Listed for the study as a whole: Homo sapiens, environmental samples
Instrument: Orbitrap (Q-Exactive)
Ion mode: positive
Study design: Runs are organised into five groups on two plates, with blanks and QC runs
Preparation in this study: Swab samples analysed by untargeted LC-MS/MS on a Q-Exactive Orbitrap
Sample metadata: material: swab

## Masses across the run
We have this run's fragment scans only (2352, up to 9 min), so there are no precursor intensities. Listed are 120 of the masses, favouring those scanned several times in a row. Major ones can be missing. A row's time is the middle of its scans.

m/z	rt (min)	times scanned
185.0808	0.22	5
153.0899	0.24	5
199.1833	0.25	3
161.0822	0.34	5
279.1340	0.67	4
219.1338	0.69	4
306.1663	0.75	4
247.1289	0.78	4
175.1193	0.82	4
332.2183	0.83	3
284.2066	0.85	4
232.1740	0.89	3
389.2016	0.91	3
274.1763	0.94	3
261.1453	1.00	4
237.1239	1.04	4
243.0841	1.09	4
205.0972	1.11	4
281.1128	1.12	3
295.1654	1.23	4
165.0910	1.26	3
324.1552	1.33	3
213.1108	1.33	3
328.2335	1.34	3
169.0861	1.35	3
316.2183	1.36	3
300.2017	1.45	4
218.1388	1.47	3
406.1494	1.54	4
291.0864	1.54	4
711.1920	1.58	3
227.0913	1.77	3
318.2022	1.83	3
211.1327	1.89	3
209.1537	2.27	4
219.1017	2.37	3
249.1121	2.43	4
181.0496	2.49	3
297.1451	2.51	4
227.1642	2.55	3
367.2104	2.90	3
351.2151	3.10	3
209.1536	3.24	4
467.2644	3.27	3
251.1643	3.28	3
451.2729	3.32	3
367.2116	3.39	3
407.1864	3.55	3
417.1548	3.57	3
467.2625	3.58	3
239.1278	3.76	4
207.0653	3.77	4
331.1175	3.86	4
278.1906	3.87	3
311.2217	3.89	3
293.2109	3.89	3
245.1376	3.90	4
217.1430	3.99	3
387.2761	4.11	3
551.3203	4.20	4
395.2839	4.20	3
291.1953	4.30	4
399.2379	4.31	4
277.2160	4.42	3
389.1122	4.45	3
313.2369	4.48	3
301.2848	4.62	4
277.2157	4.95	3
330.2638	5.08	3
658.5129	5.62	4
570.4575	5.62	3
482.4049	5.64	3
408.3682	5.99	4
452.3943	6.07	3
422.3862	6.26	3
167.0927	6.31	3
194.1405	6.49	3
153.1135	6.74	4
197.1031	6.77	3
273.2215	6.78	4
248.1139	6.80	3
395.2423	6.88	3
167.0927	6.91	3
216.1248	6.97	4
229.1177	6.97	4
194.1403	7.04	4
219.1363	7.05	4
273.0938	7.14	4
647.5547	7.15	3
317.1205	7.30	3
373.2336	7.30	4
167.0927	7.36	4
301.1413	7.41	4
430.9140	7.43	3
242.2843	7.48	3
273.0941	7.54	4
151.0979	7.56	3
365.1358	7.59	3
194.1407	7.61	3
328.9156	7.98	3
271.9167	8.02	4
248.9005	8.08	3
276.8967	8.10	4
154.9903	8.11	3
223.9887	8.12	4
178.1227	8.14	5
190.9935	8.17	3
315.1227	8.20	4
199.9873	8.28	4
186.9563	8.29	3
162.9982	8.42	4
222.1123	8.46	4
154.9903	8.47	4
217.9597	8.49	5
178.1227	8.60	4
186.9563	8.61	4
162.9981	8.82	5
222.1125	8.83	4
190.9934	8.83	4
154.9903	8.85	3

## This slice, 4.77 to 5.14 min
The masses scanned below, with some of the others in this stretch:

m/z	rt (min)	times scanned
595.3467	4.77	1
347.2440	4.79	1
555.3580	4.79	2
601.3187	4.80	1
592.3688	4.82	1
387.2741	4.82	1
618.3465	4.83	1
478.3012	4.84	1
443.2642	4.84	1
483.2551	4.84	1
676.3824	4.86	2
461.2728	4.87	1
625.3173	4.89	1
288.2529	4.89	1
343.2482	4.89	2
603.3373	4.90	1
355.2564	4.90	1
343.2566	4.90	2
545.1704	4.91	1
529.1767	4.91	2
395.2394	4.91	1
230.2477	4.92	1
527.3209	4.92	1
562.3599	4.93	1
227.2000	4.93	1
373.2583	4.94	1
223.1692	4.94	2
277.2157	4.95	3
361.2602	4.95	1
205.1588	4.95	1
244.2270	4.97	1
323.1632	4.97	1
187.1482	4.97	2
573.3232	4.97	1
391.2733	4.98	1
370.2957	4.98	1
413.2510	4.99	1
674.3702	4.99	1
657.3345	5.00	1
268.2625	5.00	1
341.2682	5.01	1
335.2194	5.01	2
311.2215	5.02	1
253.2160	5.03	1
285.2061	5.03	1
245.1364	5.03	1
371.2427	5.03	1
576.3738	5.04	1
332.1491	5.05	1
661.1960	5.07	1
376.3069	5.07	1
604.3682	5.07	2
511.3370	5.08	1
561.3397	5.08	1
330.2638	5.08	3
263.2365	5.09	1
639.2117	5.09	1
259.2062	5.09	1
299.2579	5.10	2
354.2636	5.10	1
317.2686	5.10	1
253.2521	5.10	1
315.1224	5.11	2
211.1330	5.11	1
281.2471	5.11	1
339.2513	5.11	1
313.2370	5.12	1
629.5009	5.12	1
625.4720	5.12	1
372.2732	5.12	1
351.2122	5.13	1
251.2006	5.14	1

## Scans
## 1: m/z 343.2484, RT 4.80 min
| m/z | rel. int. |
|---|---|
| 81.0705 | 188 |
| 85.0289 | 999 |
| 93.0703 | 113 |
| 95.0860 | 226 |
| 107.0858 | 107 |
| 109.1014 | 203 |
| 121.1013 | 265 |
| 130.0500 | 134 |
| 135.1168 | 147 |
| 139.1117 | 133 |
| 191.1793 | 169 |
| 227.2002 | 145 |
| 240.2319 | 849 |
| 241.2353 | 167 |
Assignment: C19H35O5+; most likely C19H34O5 as [M+H]+. No structure assigned. A better scan would help confirm this.

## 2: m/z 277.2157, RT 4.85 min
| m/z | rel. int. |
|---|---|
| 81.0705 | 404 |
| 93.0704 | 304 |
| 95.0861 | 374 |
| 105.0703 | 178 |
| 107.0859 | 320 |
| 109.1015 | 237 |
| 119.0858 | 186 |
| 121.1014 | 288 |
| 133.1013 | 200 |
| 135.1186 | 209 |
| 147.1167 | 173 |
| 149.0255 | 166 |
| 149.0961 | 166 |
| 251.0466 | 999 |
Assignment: Low-mass fragments fit 121.1014 C9H13+, 107.0859 C8H11+, 95.0861 C7H11+, 93.0704 C7H9+, 81.0705 C6H9+. No formula scored well. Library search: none.

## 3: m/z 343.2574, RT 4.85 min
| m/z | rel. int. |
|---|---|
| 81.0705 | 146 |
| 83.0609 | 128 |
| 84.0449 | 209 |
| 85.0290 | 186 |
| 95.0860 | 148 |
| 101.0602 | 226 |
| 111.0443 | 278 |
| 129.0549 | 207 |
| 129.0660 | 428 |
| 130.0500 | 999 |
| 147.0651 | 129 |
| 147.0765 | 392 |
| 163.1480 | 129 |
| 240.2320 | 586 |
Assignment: Assigned product ions: 240.2320 C15H30NO+, 147.0765 C5H11N2O3+, 130.0500 C5H8NO3+, 129.0660 C5H9N2O2+. C18H35N2O4+; most likely C18H34N2O4 as [M+H]+. No structure assigned.

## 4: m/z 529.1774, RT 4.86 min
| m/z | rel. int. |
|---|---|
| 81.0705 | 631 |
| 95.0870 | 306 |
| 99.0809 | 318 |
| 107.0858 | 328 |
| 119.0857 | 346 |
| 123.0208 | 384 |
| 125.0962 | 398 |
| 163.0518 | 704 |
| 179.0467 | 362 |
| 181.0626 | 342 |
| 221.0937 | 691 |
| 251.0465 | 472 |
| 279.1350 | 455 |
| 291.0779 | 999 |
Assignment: Low-mass fragments fit 125.0962 C8H13O+, 119.0857 C9H11+, 107.0858 C8H11+, 99.0809 C6H11O+, 81.0705 C6H9+. Tentative formulas, best first: C31H30O6P+, score 0.08. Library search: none.

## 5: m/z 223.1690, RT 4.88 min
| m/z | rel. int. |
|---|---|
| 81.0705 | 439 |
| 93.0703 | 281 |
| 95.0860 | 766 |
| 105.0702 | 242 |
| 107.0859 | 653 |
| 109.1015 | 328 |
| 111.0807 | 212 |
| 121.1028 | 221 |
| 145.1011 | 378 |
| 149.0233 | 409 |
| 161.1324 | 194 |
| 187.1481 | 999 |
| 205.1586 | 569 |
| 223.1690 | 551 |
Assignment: Fragment formulas: 187.1481 C14H19+, 107.0859 C8H11+, 95.0860 C7H11+. C14H23O2+; most likely C14H22O2 as [M+H]+. No structure assigned.

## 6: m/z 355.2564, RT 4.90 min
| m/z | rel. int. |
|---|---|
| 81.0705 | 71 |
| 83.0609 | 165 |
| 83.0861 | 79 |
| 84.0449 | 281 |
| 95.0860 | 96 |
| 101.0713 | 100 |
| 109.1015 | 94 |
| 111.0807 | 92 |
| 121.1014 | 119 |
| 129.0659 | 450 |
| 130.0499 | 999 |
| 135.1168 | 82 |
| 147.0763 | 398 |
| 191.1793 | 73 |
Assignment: Assigned ions: 147.0763 C5H11N2O3+, 130.0499 C5H8NO3+, 129.0659 C5H9N2O2+, 84.0449 C4H6NO+. C19H35N2O4+; most likely C19H34N2O4 as [M+H]+. No structure assigned. Class: Carboxylic acids and derivatives.

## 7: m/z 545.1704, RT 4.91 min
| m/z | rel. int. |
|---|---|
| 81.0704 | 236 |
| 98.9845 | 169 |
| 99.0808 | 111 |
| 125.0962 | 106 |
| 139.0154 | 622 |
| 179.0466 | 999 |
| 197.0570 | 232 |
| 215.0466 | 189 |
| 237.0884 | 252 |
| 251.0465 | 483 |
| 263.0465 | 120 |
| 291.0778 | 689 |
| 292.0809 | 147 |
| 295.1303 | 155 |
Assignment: Low-mass fragments fit 125.0962 C8H13O+, 99.0808 C6H11O+, 81.0704 C6H9+. No formula scored well. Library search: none.

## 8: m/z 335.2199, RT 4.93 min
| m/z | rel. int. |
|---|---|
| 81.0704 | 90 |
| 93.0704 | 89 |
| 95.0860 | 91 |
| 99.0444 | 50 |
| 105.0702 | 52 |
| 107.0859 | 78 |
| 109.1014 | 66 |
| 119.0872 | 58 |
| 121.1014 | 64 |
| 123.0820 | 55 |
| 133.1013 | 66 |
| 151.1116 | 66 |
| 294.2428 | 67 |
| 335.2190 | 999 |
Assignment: Composition C18H32NaO4+; not identified further. Another ion of the same compound would help confirm this.

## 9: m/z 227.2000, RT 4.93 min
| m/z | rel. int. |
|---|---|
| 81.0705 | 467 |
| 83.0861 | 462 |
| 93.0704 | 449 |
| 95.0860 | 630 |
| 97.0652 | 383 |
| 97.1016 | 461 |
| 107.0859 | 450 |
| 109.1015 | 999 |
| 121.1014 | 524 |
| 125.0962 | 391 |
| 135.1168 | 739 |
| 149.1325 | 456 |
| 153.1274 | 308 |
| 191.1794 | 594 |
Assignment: Peaks explained: 191.1794 C14H23+, 121.1014 C9H13+, 109.1015 C8H13+, 95.0860 C7H11+. Composition C14H27O2+; not identified further.

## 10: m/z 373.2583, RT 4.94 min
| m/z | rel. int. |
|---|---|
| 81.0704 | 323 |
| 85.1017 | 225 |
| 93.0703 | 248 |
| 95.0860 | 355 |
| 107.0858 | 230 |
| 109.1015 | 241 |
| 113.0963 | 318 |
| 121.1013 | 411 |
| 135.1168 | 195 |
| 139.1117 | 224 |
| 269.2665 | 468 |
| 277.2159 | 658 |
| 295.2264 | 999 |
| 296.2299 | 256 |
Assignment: Assigned product ions: 295.2264 C18H31O3+, 277.2159 C18H29O2+. C20H37O6+; most likely C20H36O6 as [M+H]+. No structure assigned.

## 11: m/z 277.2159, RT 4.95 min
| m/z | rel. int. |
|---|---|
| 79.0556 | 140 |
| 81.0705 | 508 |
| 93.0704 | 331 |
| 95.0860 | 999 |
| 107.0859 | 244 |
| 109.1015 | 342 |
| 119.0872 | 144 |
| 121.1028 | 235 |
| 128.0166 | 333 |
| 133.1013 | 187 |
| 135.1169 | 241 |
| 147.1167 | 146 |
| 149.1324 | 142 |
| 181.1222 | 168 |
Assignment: Tentative formulas, best first: C18H29O2+, score 0.86. If C18H29O2+: fragment formulas: 95.0860 C7H11+, 81.0705 C6H9+. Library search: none.

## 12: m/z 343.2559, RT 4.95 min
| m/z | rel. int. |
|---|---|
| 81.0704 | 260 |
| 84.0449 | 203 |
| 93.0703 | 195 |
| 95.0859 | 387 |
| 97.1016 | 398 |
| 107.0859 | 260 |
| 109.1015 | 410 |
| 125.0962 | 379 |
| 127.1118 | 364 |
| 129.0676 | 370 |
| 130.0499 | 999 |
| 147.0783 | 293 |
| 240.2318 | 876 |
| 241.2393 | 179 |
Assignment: Low-mass fragments fit 130.0499 C5H8NO3+, 125.0962 C8H13O+, 109.1015 C8H13+, 97.1016 C7H13+, 95.0859 C7H11+. No formula scored well. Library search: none.

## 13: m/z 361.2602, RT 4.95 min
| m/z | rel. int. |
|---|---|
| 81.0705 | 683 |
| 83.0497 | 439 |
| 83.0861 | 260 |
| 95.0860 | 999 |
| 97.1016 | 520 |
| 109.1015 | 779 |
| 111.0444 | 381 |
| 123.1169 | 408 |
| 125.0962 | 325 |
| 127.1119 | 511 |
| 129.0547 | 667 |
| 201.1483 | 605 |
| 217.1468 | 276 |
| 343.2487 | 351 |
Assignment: Precursor loses H2O to 343.2487. Best ion formula, uncertain: C19H37O6+. Another ion of the same compound would help confirm this.

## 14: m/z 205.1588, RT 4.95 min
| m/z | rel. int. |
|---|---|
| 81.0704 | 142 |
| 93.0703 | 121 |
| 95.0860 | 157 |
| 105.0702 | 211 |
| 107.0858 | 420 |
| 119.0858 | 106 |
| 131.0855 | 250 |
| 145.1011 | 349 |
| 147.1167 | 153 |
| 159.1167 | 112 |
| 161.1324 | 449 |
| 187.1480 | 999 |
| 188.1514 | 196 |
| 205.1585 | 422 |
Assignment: Elutes with scan 5, and the two masses fit one molecule, C14H22O2, as [M+H]+ there and [M+H-H2O]+ here. The ion is then C14H21O+.

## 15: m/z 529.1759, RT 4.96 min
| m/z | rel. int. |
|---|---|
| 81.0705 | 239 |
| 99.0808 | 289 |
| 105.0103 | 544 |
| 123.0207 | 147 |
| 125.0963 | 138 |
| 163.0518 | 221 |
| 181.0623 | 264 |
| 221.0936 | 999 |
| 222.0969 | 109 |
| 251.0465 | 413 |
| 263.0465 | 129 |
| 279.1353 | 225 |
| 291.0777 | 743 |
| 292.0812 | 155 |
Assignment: Low-mass fragments fit 125.0963 C8H13O+, 99.0808 C6H11O+, 81.0705 C6H9+. No formula scored well. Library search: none.

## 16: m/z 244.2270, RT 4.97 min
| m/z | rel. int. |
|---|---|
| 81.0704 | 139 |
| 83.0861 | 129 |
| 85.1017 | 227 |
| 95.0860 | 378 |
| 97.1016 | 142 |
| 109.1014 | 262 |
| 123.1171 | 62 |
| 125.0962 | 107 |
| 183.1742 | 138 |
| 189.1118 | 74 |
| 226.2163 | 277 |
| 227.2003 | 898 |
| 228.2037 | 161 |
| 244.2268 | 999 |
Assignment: Precursor loses NH3 to 227.2003, H2O to 226.2163. Fragment formulas: 227.2003 C14H27O2+, 226.2163 C14H28NO+, 95.0860 C7H11+. [M+H]+ of C14H29NO2; a weak lead is N-lauroylethanolamine, CCCCCCCCCCCC(=O)NCCO or something close to it. Class: Organonitrogen compounds.

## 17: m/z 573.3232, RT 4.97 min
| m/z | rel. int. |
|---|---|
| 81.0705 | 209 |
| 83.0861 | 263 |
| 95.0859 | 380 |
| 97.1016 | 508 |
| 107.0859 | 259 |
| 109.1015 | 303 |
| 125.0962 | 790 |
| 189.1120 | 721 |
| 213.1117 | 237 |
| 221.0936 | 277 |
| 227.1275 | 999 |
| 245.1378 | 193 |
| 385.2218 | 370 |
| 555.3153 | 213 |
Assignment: Low-mass fragments fit 125.0962 C8H13O+, 109.1015 C8H13+, 97.1016 C7H13+, 95.0859 C7H11+, 83.0861 C6H11+. Tentative formulas, best first: C27H50NaO11+, score 0.42. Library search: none.

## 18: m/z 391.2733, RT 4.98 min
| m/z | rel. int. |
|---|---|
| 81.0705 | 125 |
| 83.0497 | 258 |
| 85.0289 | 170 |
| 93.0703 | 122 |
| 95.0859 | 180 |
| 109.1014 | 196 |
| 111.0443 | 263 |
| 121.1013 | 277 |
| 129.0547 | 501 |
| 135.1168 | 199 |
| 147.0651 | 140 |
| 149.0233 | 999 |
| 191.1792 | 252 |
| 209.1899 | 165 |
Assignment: Low-mass fragments fit 135.1168 C10H15+, 129.0547 C6H9O3+, 121.1013 C9H13+, 111.0443 C6H7O2+, 83.0497 C5H7O+. No formula scored well. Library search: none.

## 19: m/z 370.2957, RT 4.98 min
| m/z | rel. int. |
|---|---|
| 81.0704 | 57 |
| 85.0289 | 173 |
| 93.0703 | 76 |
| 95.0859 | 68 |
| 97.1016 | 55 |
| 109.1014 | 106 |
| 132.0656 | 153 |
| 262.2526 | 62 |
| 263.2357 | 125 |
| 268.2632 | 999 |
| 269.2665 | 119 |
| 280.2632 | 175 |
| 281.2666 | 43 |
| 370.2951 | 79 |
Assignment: Fragment formulas: 280.2632 C18H34NO+, 268.2632 C17H34NO+, 85.0289 C4H5O2+. Best ion formula, uncertain: C21H40NO4+.

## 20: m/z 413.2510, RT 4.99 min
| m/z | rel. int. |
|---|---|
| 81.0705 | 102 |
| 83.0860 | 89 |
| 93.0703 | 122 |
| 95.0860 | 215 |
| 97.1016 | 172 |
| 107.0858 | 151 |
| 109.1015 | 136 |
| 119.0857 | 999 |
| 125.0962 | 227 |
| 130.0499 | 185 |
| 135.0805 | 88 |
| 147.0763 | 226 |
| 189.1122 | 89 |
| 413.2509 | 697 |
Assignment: Low-mass fragments fit 147.0763 C5H11N2O3+, 130.0499 C5H8NO3+, 125.0962 C8H13O+, 119.0857 C9H11+, 95.0860 C7H11+. Tentative formulas, best first: C18H33N6O5+, score 0.15. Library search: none.

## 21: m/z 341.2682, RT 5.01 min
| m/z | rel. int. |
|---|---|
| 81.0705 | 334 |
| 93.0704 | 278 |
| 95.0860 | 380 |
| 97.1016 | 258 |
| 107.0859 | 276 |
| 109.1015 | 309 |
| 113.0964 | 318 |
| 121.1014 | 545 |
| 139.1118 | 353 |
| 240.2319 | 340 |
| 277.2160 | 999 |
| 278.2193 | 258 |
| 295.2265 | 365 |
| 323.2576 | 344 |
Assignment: C20H37O4+; most likely C20H36O4 as [M+H]+. No structure assigned.

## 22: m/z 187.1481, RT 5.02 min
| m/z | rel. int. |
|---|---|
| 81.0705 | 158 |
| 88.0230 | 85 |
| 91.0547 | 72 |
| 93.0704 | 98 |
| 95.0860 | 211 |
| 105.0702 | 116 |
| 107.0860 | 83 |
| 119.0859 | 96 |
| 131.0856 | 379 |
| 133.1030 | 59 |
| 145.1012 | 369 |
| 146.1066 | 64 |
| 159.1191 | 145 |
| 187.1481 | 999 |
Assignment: Appears at about the same time as scan 5, and the two masses fit one molecule, C14H22O2, as [M+H]+ there and [M+H-2H2O]+ here. The ion is then C14H19+.

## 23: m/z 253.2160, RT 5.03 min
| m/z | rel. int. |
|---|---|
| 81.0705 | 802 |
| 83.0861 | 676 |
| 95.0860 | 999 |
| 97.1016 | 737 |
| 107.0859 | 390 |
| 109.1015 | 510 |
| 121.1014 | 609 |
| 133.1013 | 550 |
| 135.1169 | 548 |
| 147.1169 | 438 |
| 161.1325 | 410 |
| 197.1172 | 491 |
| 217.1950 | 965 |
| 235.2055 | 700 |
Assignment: Fragment formulas: 217.1950 C16H25+, 95.0860 C7H11+, 81.0705 C6H9+. Composition C16H29O2+; not identified further. Class: Fatty Acyls.

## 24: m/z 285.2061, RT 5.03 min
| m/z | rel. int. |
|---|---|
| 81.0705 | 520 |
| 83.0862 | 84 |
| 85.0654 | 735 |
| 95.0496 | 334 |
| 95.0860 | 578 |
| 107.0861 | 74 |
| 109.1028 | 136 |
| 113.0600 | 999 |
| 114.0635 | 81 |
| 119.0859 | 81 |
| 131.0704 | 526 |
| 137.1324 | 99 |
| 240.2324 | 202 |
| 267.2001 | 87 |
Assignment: Fragments: 113.0600 C6H9O2+, 85.0654 C5H9O+. Composition C16H29O4+; not identified further.

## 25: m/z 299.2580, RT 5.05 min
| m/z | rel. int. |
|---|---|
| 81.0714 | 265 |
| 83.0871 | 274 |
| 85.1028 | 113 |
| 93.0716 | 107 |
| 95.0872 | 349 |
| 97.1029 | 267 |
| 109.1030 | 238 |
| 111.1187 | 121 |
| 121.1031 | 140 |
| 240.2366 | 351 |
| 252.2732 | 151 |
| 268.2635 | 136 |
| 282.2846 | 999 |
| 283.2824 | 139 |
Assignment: Composition C18H35O3+; not identified further. A better scan would help confirm this. Some main peaks are unassigned, so the spectrum may be mixed.

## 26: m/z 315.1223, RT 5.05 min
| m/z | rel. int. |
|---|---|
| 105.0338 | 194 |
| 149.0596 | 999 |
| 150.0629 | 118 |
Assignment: Fragments: 149.0596 C9H9O2+, 105.0338 C7H5O+. [M+H]+ of C18H18O5; probably Diethylene glycol dibenzoate, O=C(OCCOCCOC(=O)c1ccccc1)c1ccccc1 or a near isomer.
Chance of each structure for C18H18O5 [M+H]+: Diethylene glycol dibenzoate, O=C(OCCOCCOC(=O)c1ccccc1)c1ccccc1 42% | not listed 58%

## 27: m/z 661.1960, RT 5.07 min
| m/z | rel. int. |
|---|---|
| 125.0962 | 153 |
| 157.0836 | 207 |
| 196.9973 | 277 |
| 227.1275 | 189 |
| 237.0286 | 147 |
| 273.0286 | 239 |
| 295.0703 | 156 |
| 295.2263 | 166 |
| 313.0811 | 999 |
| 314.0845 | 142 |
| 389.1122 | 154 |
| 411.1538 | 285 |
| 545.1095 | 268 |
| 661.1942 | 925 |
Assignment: Low-mass fragments fit 125.0962 C8H13O+. No formula scored well. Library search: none.

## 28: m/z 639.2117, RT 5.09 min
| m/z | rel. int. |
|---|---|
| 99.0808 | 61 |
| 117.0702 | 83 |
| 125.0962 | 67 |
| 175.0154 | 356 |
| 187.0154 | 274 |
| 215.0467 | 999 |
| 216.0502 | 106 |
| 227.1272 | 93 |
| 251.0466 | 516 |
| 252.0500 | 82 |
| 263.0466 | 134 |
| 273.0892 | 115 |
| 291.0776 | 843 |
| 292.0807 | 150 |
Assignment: Low-mass fragments fit 125.0962 C8H13O+, 117.0702 C9H9+, 99.0808 C6H11O+. No formula scored well. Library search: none.

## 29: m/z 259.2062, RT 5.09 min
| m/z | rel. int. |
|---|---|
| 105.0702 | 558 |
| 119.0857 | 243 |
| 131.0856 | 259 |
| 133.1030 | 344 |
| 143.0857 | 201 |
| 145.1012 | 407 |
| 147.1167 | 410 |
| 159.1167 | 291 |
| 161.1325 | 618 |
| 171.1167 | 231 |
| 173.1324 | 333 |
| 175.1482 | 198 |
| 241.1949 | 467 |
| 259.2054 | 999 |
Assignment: Fragments: 241.1949 C18H25+, 173.1324 C13H17+, 161.1325 C12H17+, 147.1167 C11H15+, 145.1012 C11H13+, 105.0702 C8H9+. Composition C18H27O+; not identified further. Class: Fatty Acyls.

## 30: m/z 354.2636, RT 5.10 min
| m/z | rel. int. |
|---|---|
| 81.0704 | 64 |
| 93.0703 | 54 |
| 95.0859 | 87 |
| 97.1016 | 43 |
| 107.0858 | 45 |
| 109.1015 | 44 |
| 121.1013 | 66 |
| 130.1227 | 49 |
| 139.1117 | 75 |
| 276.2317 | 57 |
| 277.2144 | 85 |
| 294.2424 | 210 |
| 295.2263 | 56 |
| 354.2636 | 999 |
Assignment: Fragment formulas: 294.2424 C18H32NO2+, 95.0859 C7H11+. Composition C20H36NO4+; not identified further.

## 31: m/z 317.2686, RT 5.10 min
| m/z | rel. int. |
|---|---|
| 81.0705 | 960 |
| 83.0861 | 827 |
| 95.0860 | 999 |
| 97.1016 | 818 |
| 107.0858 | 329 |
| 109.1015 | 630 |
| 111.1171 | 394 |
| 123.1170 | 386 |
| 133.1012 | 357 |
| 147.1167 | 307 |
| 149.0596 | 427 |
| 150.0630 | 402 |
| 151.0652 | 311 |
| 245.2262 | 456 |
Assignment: Fragment formulas: 245.2262 C18H29+, 109.1015 C8H13+, 97.1016 C7H13+, 95.0860 C7H11+, 83.0861 C6H11+, 81.0705 C6H9+. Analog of 8-hydroxy-8-(3-octyloxiran-2-yl)octanoic acid (CCCCCCCCC1OC1C(O)CCCCCCC(=O)O); mass difference +2.0157, +H2. (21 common, 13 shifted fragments) Ion C18H37O4+, neutral C18H36O4. Treat the relationship as a lead only.

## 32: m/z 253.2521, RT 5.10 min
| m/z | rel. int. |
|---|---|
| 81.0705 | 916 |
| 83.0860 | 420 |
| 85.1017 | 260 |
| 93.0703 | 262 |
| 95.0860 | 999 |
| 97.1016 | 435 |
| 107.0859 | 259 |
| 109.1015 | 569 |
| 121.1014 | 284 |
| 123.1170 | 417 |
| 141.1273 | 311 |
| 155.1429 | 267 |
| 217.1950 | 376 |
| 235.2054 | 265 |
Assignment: Fragment formulas: 123.1170 C9H15+, 109.1015 C8H13+, 97.1016 C7H13+, 95.0860 C7H11+, 83.0860 C6H11+, 81.0705 C6H9+. Composition C17H33O+; not identified further.
Chance of each structure: Methyl hexadecanoate, CCCCCCCCCCCCCCCC(=O)OC as [M+H-H2O]+ 6% | FA 17:0, CCCCCCCCCCCCCCCCC(=O)O as [M+H-H2O]+ 6% | heptadec-10-en-2-one, CCCCCCC=CCCCCCCCC(C)=O as [M+H]+ 5% | 4-hydroxyheptadecan-6-one, CCCCCCCCCCCC(=O)CC(O)CCC as [M+H-H2O]+ 4% | not listed 79%

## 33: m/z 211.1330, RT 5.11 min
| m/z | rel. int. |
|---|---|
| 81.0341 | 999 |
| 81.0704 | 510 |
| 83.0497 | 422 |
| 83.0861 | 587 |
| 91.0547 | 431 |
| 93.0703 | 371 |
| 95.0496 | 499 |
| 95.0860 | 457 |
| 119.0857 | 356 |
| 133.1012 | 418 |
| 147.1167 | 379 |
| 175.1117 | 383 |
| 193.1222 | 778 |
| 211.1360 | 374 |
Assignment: Fragments: 193.1222 C12H17O2+, 81.0341 C5H5O+. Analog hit: Brassylic acid | O=C(O)CCCCCCCCCCCC(=O)O | [M+H-H2O]+ | delta -16.0313 | -CH4. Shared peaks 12, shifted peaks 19. Ion formula C12H19O3+. Treat the relationship as a lead only.

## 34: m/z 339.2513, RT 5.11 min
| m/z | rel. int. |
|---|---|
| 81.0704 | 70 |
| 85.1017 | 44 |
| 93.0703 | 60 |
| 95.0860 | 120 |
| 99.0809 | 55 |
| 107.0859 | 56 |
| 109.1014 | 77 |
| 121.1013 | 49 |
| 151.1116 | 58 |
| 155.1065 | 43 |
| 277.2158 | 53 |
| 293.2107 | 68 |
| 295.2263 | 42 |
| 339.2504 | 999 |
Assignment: Fragment formulas: 109.1014 C8H13+, 95.0860 C7H11+, 93.0703 C7H9+, 81.0704 C6H9+. Level 3: related to FA 18:3;O, with +C2H4O (+44.0262 Da). (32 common, 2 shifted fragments) So [M+H]+ of C20H34O4. Treat the relationship as a lead only.

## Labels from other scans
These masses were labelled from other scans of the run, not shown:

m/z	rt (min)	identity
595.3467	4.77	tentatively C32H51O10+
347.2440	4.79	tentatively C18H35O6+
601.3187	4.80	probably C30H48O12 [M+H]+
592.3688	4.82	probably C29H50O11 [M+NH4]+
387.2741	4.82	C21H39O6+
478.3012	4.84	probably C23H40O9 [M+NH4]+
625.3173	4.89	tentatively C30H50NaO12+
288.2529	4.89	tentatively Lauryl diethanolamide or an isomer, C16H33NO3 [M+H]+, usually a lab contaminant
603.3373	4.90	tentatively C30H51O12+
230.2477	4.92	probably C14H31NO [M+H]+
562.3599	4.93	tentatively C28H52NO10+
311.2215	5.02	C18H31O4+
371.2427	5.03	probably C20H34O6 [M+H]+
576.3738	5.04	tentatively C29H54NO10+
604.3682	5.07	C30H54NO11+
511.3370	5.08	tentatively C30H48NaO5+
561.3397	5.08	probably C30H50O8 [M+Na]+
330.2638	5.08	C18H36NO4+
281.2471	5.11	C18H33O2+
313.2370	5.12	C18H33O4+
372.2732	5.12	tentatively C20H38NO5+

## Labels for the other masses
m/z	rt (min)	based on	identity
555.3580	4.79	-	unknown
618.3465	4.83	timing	probably [M+NH4]+ of the molecule that gives 601.3187 (C30H48O12)
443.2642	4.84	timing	probably [M+H-H2O]+ of the molecule that gives 478.3012 (C23H40O9)
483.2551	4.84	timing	probably [M+Na]+ of the molecule that gives 478.3012 (C23H40O9)
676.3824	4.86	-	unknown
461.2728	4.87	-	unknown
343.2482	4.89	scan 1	probably C19H34O5 [M+H]+
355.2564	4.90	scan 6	probably C19H34N2O4 [M+H]+
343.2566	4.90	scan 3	probably C18H34N2O4 [M+H]+
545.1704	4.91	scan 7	unknown
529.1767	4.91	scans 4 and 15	unknown
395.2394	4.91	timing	probably [M+Na]+ of the molecule that gives 373.2583 (C20H36O6)
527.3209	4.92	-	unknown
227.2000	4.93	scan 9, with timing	probably [M+H-NH3]+ of the molecule that gives 244.2270 (tentatively N-lauroylethanolamine or an isomer)
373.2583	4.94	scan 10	probably C20H36O6 [M+H]+
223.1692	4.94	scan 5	probably C14H22O2 [M+H]+
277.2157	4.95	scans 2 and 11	unknown
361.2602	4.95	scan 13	tentatively C19H37O6+
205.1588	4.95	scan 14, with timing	probably [M+H-H2O]+ of the molecule that gives 223.1692 (C14H22O2)
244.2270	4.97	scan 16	tentatively N-lauroylethanolamine or an isomer, C14H29NO2 [M+H]+
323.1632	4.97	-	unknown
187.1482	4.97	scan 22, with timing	probably [M+H-2H2O]+ of the molecule that gives 223.1692 (C14H22O2)
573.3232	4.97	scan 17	unknown
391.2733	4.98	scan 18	unknown
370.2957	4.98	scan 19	tentatively C21H40NO4+
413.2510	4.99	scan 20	unknown
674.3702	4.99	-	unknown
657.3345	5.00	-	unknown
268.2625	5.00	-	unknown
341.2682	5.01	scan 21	probably C20H36O4 [M+H]+
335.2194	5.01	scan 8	probably C18H32NaO4+
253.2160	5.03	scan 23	C16H29O2+
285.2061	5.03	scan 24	C16H29O4+
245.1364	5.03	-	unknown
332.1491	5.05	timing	probably [M+NH4]+ of the molecule that gives 315.1224 (likely Diethylene glycol dibenzoate or an isomer), usually a lab contaminant
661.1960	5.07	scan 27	unknown
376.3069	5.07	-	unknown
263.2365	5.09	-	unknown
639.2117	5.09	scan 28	unknown
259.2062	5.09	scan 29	C18H27O+
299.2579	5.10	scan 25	probably C18H35O3+ (the spectrum may be mixed)
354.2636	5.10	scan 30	C20H36NO4+
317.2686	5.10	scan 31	C18H37O4+
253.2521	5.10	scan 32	C17H33O+
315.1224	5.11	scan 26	likely Diethylene glycol dibenzoate or an isomer, C18H18O5 [M+H]+, usually a lab contaminant
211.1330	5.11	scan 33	C12H19O3+
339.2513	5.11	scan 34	probably C20H34O4 [M+H]+
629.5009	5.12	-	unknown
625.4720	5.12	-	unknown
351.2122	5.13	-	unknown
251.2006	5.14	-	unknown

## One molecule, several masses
- At 4.80 min, 2 masses probably come from one molecule, C30H48O12: 601.3187 [M+H]+ and 618.3465 [M+NH4]+.
- At 4.84 min, 3 masses probably come from one molecule, C23H40O9: 478.3012 [M+NH4]+, 483.2551 [M+Na]+ and 443.2642 [M+H-H2O]+.
- At 4.94 min, 2 masses probably come from one molecule, C20H36O6: 373.2583 [M+H]+ and 395.2394 [M+Na]+.
- At 4.94 min, 3 masses probably come from one molecule, C14H22O2: 223.1692 [M+H]+, 205.1588 [M+H-H2O]+ and 187.1482 [M+H-2H2O]+.
- At 4.97 min, 2 masses probably come from one molecule, tentatively N-lauroylethanolamine or an isomer (C14H29NO2): 244.2270 [M+H]+ and 227.2000 [M+H-NH3]+.
- At 5.11 min, 2 masses probably come from one molecule, likely Diethylene glycol dibenzoate or an isomer (C18H18O5), usually a lab contaminant: 315.1224 [M+H]+ and 332.1491 [M+NH4]+.